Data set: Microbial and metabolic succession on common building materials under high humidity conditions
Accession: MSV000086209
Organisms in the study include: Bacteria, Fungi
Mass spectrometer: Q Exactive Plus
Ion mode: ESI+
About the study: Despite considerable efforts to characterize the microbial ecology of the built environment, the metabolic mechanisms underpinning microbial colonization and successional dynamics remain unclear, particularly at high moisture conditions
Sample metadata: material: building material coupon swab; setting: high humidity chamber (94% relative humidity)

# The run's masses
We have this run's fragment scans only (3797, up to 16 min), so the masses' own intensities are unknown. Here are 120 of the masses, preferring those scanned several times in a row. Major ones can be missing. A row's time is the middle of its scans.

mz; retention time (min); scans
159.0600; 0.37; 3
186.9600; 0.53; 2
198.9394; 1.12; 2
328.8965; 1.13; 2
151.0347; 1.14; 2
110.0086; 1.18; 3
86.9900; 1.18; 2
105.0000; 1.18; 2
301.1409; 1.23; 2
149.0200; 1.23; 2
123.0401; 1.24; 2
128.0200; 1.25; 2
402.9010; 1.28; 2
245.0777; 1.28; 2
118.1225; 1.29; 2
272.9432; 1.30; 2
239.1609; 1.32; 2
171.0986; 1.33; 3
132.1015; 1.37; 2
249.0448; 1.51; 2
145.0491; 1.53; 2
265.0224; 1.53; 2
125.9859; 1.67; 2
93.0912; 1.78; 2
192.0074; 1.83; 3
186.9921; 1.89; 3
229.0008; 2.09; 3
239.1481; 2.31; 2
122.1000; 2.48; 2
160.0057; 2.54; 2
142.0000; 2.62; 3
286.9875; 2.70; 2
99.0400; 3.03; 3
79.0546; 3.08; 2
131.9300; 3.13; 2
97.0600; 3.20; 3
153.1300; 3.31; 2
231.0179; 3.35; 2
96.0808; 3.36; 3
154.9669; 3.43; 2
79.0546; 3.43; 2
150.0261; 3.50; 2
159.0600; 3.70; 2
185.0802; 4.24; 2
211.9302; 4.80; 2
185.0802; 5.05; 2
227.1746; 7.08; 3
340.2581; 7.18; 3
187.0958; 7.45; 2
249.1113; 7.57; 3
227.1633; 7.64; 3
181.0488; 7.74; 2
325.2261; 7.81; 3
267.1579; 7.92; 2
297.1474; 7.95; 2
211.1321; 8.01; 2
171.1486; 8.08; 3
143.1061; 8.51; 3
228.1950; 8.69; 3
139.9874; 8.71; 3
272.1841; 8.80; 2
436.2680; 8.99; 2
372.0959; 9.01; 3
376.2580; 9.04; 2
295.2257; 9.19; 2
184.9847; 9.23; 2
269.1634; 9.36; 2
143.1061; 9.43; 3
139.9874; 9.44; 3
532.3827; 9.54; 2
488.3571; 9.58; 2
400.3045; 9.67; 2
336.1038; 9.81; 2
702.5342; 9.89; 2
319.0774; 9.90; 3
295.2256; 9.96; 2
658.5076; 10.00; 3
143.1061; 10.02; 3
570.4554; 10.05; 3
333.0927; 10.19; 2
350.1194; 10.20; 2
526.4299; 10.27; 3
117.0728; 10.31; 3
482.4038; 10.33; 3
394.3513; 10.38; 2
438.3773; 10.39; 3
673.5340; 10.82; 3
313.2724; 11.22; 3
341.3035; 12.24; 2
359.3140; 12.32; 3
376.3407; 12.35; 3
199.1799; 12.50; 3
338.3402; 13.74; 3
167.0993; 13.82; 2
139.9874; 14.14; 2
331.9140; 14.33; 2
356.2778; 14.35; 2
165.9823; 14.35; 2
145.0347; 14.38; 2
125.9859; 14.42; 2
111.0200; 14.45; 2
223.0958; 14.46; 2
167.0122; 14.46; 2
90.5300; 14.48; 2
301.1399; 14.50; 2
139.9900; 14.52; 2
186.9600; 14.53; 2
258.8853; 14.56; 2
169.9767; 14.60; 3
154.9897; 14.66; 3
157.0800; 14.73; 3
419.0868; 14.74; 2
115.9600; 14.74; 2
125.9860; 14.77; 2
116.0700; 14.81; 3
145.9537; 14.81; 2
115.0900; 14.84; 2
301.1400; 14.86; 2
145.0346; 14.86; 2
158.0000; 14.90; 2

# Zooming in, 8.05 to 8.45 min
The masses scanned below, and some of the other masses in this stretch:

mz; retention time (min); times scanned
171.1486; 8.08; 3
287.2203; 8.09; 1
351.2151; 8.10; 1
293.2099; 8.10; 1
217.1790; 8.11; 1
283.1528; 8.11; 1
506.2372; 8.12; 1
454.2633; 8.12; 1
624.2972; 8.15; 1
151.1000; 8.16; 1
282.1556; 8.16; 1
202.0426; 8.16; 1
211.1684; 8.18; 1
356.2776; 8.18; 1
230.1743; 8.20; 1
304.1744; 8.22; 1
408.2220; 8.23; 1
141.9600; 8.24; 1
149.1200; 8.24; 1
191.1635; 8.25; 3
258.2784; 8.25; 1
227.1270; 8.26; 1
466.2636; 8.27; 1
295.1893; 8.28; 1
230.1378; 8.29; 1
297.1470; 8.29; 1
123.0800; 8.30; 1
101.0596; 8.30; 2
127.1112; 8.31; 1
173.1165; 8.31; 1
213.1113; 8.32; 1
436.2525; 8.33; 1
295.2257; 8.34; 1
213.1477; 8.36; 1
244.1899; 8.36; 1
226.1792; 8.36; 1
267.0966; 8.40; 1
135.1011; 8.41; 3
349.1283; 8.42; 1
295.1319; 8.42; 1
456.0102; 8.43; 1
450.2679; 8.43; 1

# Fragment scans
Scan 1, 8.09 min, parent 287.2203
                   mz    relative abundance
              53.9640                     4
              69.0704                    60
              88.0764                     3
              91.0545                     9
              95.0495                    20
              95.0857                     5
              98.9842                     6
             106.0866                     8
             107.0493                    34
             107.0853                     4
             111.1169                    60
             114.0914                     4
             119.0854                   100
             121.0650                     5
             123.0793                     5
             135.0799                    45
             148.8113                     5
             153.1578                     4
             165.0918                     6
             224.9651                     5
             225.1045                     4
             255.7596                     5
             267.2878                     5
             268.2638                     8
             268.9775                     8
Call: Likely 2,2,4-Trimethyl-1,3-pentadienol diisobutyrate, CC(C)C(=O)OCC(C)(C)C(OC(=O)C(C)C)C(C)C (C16H30O4, [M+H]+). Estimated probability 0.79.
Fragment ions: 69.0704 C5H9+; 91.0545 C7H7+; 95.0495 C6H7O+; 95.0857 C7H11+; 107.0493 C7H7O+; 111.1169 C8H15+; 119.0854 C9H11+; 121.0650 C8H9O+; 123.0793 C8H11O+; 135.0799 C9H11O+
Candidates for C16H30O4 [M+H]+, with the chance of each: 2,2,4-Trimethyl-1,3-pentadienol diisobutyrate, CC(C)C(=O)OCC(C)(C)C(OC(=O)C(C)C)C(C)C (0.79); not listed (0.21)

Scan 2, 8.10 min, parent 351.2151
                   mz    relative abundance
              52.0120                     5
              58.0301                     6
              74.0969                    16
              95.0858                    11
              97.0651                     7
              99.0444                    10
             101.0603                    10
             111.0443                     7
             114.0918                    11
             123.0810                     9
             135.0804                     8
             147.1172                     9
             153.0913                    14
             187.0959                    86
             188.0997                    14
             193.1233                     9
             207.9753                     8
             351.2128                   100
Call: Low-mass fragments fit 147.1172 C11H15+, 135.0804 C9H11O+, 123.0810 C8H11O+, 114.0918 C6H12NO+, 111.0443 C6H7O2+, 101.0603 C5H9O2+, 99.0444 C5H7O2+, 97.0651 C6H9O+, 95.0858 C7H11+, 74.0969 C4H12N+.

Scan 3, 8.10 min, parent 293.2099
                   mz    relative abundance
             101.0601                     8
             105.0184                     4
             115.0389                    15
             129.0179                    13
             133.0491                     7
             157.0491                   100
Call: Composition C18H29O3+; not identified further. Another ion of the same compound would help confirm this. Some main peaks are unassigned, so the spectrum may be mixed.

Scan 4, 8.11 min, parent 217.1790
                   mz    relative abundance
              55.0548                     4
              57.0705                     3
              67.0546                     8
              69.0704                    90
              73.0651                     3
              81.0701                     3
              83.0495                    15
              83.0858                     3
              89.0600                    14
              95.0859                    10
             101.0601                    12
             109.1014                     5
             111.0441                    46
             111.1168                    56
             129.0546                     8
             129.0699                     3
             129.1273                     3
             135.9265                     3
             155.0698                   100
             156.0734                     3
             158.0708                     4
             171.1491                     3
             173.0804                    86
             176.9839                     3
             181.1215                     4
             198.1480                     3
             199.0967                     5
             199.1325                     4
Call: C12H25O3+; most likely C12H24O3 as [M+H]+. No structure assigned.

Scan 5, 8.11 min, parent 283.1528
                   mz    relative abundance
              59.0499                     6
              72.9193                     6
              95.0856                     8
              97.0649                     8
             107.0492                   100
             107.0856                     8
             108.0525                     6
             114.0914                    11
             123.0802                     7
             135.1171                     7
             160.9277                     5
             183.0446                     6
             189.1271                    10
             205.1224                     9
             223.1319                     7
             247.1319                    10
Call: C15H23O5+; most likely C15H22O5 as [M+H]+. No structure assigned. Estimated probability 0.80.
Fragment ions: 59.0499 C3H7O+; 95.0856 C7H11+; 97.0649 C6H9O+; 107.0492 C7H7O+; 107.0856 C8H11+; 123.0802 C8H11O+; 135.1171 C10H15+; 189.1271 C13H17O+; 205.1224 C13H17O2+; 223.1319 C13H19O3+; 247.1319 C15H19O3+
Candidates for C15H22O5 [M+H]+, with the chance of each: artemisinin, CC1CCC2C(C)C(=O)OC3OC4(C)CCC1C32OO4 (0.20); CC1C2(O)CC34CC(=O)OC3(CC(O)C4C)C1(C)CO2 (0.04); not listed (0.76)

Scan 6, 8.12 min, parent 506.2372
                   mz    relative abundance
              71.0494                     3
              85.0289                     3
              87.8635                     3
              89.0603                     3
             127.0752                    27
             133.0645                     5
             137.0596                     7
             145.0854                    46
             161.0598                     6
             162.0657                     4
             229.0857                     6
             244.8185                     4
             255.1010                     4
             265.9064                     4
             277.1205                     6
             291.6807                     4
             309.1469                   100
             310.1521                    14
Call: C26H36NO9+; most likely C26H32O9 as [M+NH4]+. No structure assigned. Estimated probability 0.89.
Fragment ions: 127.0752 C7H11O2+; 133.0645 C9H9O+; 137.0596 C8H9O2+; 145.0854 C7H13O3+; 161.0598 C10H9O2+; 229.0857 C14H13O3+; 255.1010 C16H15O3+; 277.1205 C19H17O2+; 309.1469 C20H21O3+

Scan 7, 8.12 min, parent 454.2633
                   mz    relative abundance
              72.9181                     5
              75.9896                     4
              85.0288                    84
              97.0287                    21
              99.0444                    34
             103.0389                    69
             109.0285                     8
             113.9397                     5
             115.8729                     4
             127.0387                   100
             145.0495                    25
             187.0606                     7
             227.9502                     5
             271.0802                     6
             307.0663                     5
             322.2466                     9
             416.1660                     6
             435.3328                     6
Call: C20H40NO10+; most likely C20H36O10 as [M+NH4]+. No structure assigned. Estimated probability 0.96. Likely class: Saccharolipids.
Fragment ions: 85.0288 C4H5O2+; 97.0287 C5H5O2+; 99.0444 C5H7O2+; 103.0389 C4H7O3+; 109.0285 C6H5O2+; 127.0387 C6H7O3+; 145.0495 C6H9O4+; 187.0606 C8H11O5+
Candidates for C20H36O10 [M+NH4]+, with the chance of each: CCCCCC(CC)OC1OC(COC(=O)CC(C)(O)CC(=O)O)C(O)C(O)C1O (0.16); CCCCCCCCOC1OC(COC(=O)CC(C)(O)CC(=O)O)C(O)C(O)C1O (in silico) (0.03); not listed (0.81)

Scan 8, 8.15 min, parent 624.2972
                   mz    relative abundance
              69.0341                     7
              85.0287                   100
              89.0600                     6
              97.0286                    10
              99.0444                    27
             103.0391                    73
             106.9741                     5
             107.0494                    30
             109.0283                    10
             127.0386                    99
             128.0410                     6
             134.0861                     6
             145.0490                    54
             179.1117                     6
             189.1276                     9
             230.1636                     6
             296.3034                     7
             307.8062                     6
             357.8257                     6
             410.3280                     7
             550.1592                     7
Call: C31H46NO12+; most likely C31H42O12 as [M+NH4]+. No structure assigned. Estimated probability 0.92. Likely class: Saccharolipids.
Fragment ions: 69.0341 C4H5O+; 85.0287 C4H5O2+; 89.0600 C4H9O2+; 97.0286 C5H5O2+; 99.0444 C5H7O2+; 103.0391 C4H7O3+; 107.0494 C7H7O+; 109.0283 C6H5O2+; 127.0386 C6H7O3+; 145.0490 C6H9O4+; 189.1276 C13H17O+
Candidates for C31H42O12 [M+NH4]+, with the chance of each: CC(O)(CC(=O)O)CC(=O)OCC1OC(OC(CCCCc2ccc(O)cc2)CCc2ccc(O)cc2)C(O)C(O)C1O (in silico) (0.15); not listed (0.85)

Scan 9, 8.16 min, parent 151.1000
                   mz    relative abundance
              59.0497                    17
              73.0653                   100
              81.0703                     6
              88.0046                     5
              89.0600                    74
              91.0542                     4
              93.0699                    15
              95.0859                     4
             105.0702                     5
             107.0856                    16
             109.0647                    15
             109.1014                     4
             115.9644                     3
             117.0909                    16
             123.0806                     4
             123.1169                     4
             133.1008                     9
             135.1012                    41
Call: Low-mass fragments fit 107.0856 C8H11+, 105.0702 C8H9+, 93.0699 C7H9+, 81.0703 C6H9+.

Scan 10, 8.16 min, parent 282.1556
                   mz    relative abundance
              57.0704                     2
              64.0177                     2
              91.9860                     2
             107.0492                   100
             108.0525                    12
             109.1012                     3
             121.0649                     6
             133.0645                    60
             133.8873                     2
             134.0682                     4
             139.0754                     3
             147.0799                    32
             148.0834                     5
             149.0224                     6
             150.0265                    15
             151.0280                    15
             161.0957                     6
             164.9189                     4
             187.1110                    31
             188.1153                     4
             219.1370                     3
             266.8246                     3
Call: Not annotated.

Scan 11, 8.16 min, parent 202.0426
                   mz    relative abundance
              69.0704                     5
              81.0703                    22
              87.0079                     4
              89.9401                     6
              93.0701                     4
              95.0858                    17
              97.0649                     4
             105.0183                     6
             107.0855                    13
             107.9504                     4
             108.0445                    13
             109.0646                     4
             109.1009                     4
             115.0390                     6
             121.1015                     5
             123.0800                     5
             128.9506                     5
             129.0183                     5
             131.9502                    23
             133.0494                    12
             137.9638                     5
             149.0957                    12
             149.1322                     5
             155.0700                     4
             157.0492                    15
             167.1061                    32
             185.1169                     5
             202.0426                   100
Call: Low-mass fragments fit 105.0183 C3H5O4+.

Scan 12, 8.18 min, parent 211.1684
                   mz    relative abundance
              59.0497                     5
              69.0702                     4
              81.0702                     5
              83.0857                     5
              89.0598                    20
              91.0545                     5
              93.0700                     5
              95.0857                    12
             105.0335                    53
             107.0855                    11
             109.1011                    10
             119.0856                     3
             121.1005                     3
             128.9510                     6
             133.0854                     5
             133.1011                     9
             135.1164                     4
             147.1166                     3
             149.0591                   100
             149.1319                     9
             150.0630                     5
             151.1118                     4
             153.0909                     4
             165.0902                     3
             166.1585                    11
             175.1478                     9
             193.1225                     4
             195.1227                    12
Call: C13H23O2+; most likely C13H22O2 as [M+H]+. No structure assigned. Some main peaks are unassigned, so the spectrum may be mixed.

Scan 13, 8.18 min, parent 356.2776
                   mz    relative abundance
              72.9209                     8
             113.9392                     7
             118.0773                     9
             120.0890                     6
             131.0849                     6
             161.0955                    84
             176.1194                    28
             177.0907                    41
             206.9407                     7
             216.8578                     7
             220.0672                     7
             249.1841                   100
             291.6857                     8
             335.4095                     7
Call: Low-mass fragments fit 131.0849 C10H11+. Candidate ion formulas, none certain: C20H38NO4+, score 0.40.

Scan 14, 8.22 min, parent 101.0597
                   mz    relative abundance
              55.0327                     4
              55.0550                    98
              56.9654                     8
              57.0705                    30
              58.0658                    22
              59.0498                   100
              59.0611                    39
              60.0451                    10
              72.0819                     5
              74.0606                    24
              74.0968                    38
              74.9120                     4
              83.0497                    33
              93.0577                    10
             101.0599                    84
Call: Likely 5-valerolactone, O=C1CCCCO1 or a close isomer (C5H8O2, [M+H]+). Estimated probability 0.72. Likely class: Lactones.
Fragment ions: 55.0550 C4H7+; 57.0705 C4H9+; 59.0498 C3H7O+; 83.0497 C5H7O+; 101.0599 precursor
Candidates for C5H8O2 [M+H]+, with the chance of each: 5-valerolactone, O=C1CCCCO1 (0.49); pent-3-enoic acid, CC=CCC(=O)O (0.05); Gamma-Valerolactone, CC1CCC(=O)O1 (0.05); 3,3-Dimethylacrylic acid, CC(C)=CC(=O)O (0.05); not listed (0.36)

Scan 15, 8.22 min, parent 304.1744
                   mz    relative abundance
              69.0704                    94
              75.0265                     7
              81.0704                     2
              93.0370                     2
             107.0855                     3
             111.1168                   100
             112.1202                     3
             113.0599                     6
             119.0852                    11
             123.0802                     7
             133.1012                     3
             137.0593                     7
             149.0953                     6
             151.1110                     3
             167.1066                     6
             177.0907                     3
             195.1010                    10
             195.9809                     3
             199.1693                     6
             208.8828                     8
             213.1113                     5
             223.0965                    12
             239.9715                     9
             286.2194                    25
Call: Best ion formula, uncertain: C14H26NO6+. Estimated probability 0.84.
Fragment ions: 69.0704 C5H9+; 111.1168 C8H15+; 113.0599 C6H9O2+; 119.0852 C9H11+; 123.0802 C8H11O+; 137.0593 C8H9O2+; 149.0953 C10H13O+; 167.1066 C10H15O2+; 195.1010 C11H15O3+; 199.1693 C12H23O2+; 213.1113 C11H17O4+; 223.0965 C12H15O4+

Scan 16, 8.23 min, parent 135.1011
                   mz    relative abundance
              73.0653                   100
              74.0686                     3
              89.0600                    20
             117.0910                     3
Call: Likely 2-(2-Ethoxyethoxy)ethanol, CCOCCOCCO (C6H14O3, [M+H]+). Estimated probability 0.80. Likely class: Organooxygen compounds.
Fragment ions: 73.0653 C4H9O+ (*CCOCC); 89.0600 C4H9O2+
Candidates for C6H14O3 [M+H]+, with the chance of each: 2-(2-Ethoxyethoxy)ethanol, CCOCCOCCO (0.80); not listed (0.20)

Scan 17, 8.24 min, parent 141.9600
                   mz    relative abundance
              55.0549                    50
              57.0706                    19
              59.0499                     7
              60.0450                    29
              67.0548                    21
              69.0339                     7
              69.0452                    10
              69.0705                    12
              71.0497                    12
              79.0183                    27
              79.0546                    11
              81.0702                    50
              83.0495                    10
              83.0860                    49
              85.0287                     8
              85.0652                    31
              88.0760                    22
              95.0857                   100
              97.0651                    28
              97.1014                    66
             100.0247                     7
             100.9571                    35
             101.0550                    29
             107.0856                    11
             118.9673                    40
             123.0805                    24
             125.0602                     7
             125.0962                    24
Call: No annotation.

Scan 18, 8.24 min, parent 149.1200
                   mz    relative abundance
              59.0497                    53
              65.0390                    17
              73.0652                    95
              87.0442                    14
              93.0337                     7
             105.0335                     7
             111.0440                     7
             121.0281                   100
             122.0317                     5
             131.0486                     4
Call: Not annotated.

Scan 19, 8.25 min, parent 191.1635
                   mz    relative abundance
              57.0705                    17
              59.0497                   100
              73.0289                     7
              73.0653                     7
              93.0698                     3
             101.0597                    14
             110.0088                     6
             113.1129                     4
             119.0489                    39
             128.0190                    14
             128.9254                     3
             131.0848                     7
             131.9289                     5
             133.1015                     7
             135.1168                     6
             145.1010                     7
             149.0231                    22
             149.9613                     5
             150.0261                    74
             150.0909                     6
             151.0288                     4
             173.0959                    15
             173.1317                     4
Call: Best ion formula, uncertain: C10H23O3+. Some main peaks are unassigned, so the spectrum may be mixed.

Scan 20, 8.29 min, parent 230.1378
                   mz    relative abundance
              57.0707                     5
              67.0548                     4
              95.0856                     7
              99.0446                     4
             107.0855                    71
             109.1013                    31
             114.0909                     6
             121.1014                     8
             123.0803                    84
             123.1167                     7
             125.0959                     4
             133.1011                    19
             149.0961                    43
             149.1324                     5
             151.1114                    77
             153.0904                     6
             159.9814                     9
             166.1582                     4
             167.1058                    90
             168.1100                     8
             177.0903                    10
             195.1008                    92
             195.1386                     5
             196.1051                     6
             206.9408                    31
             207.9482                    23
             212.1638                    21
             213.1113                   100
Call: Composition C11H20NO4+; not identified further. Estimated probability 1.00.
Fragment ions: 57.0707 C4H9+; 67.0548 C5H7+; 95.0856 C7H11+; 99.0446 C5H7O2+; 107.0855 C8H11+; 109.1013 C8H13+; 121.1014 C9H13+; 123.0803 C8H11O+; 123.1167 C9H15+; 125.0959 C8H13O+; 133.1011 C10H13+; 149.0961 C10H13O+; 151.1114 C10H15O+; 153.0904 C9H13O2+; 167.1058 C10H15O2+; 177.0903 C11H13O2+; 195.1008 C11H15O3+; 213.1113 C11H17O4+

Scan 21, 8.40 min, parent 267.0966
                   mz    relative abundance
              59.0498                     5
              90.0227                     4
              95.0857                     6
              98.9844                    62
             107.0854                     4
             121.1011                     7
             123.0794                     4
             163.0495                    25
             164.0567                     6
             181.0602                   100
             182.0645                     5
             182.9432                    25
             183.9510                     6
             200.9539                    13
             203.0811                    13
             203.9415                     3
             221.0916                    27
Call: C12H15N2O5+; most likely C12H14N2O5 as [M+H]+. No structure assigned. Estimated probability 0.91.
Fragment ions: 59.0498 C3H7O+; 95.0857 C7H11+; 121.1011 C9H13+; 163.0495 C8H7N2O2+; 181.0602 C8H9N2O3+; 203.0811 C11H11N2O2+; 221.0916 C11H13N2O3+

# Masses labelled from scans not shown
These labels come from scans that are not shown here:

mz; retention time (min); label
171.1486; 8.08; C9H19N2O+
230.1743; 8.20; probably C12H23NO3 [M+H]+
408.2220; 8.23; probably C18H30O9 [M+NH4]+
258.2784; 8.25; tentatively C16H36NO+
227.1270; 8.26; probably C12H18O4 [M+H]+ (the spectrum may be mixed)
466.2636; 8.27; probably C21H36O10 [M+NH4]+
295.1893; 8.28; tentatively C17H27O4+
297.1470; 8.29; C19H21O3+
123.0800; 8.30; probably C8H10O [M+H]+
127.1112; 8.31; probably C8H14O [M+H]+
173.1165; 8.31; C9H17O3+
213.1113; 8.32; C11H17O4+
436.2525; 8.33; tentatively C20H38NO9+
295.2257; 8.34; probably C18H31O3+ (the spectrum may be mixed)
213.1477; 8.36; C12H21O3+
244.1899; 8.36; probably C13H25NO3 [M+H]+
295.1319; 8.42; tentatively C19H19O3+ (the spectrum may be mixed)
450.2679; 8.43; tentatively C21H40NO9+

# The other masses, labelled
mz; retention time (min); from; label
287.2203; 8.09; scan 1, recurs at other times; likely 2,2,4-Trimethyl-1,3-pentadienol diisobutyrate, C16H30O4 [M+H]+, usually a lab contaminant (perhaps background, or a peak's tail)
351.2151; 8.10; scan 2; not assigned
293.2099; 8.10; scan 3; probably C18H29O3+ (the spectrum may be mixed)
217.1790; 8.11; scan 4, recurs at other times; probably C12H24O3 [M+H]+ (perhaps background, or a peak's tail)
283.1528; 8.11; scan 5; probably C15H22O5 [M+H]+
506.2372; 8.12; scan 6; probably C26H32O9 [M+NH4]+
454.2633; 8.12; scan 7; probably C20H36O10 [M+NH4]+
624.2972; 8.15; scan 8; probably C31H42O12 [M+NH4]+
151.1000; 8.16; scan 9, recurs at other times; not assigned (perhaps background, or a peak's tail)
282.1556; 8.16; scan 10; not assigned
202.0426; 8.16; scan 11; not assigned
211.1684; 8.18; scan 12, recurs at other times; probably C13H22O2 [M+H]+ (the spectrum may be mixed) (perhaps background, or a peak's tail)
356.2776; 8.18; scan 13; not assigned
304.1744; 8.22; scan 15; tentatively C14H26NO6+
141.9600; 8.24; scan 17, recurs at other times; not assigned (perhaps background, or a peak's tail)
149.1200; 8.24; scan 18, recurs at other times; not assigned (perhaps background, or a peak's tail)
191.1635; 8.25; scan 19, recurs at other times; tentatively C10H23O3+ (the spectrum may be mixed) (perhaps background, or a peak's tail)
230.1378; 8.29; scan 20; C11H20NO4+
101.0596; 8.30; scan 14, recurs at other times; likely 5-valerolactone or an isomer, C5H8O2 [M+H]+ (perhaps background, or a peak's tail)
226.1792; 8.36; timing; probably [M+H-H2O]+ of the molecule that gives 244.1899 (C13H25NO3)
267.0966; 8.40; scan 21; probably C12H14N2O5 [M+H]+
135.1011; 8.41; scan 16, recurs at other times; likely 2-(2-Ethoxyethoxy)ethanol, C6H14O3 [M+H]+, usually a lab contaminant (perhaps background, or a peak's tail)
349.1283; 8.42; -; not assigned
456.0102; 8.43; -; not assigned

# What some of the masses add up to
- At 8.36 min, 2 masses probably come from one molecule, C13H25NO3: 244.1899 [M+H]+ and 226.1792 [M+H-H2O]+.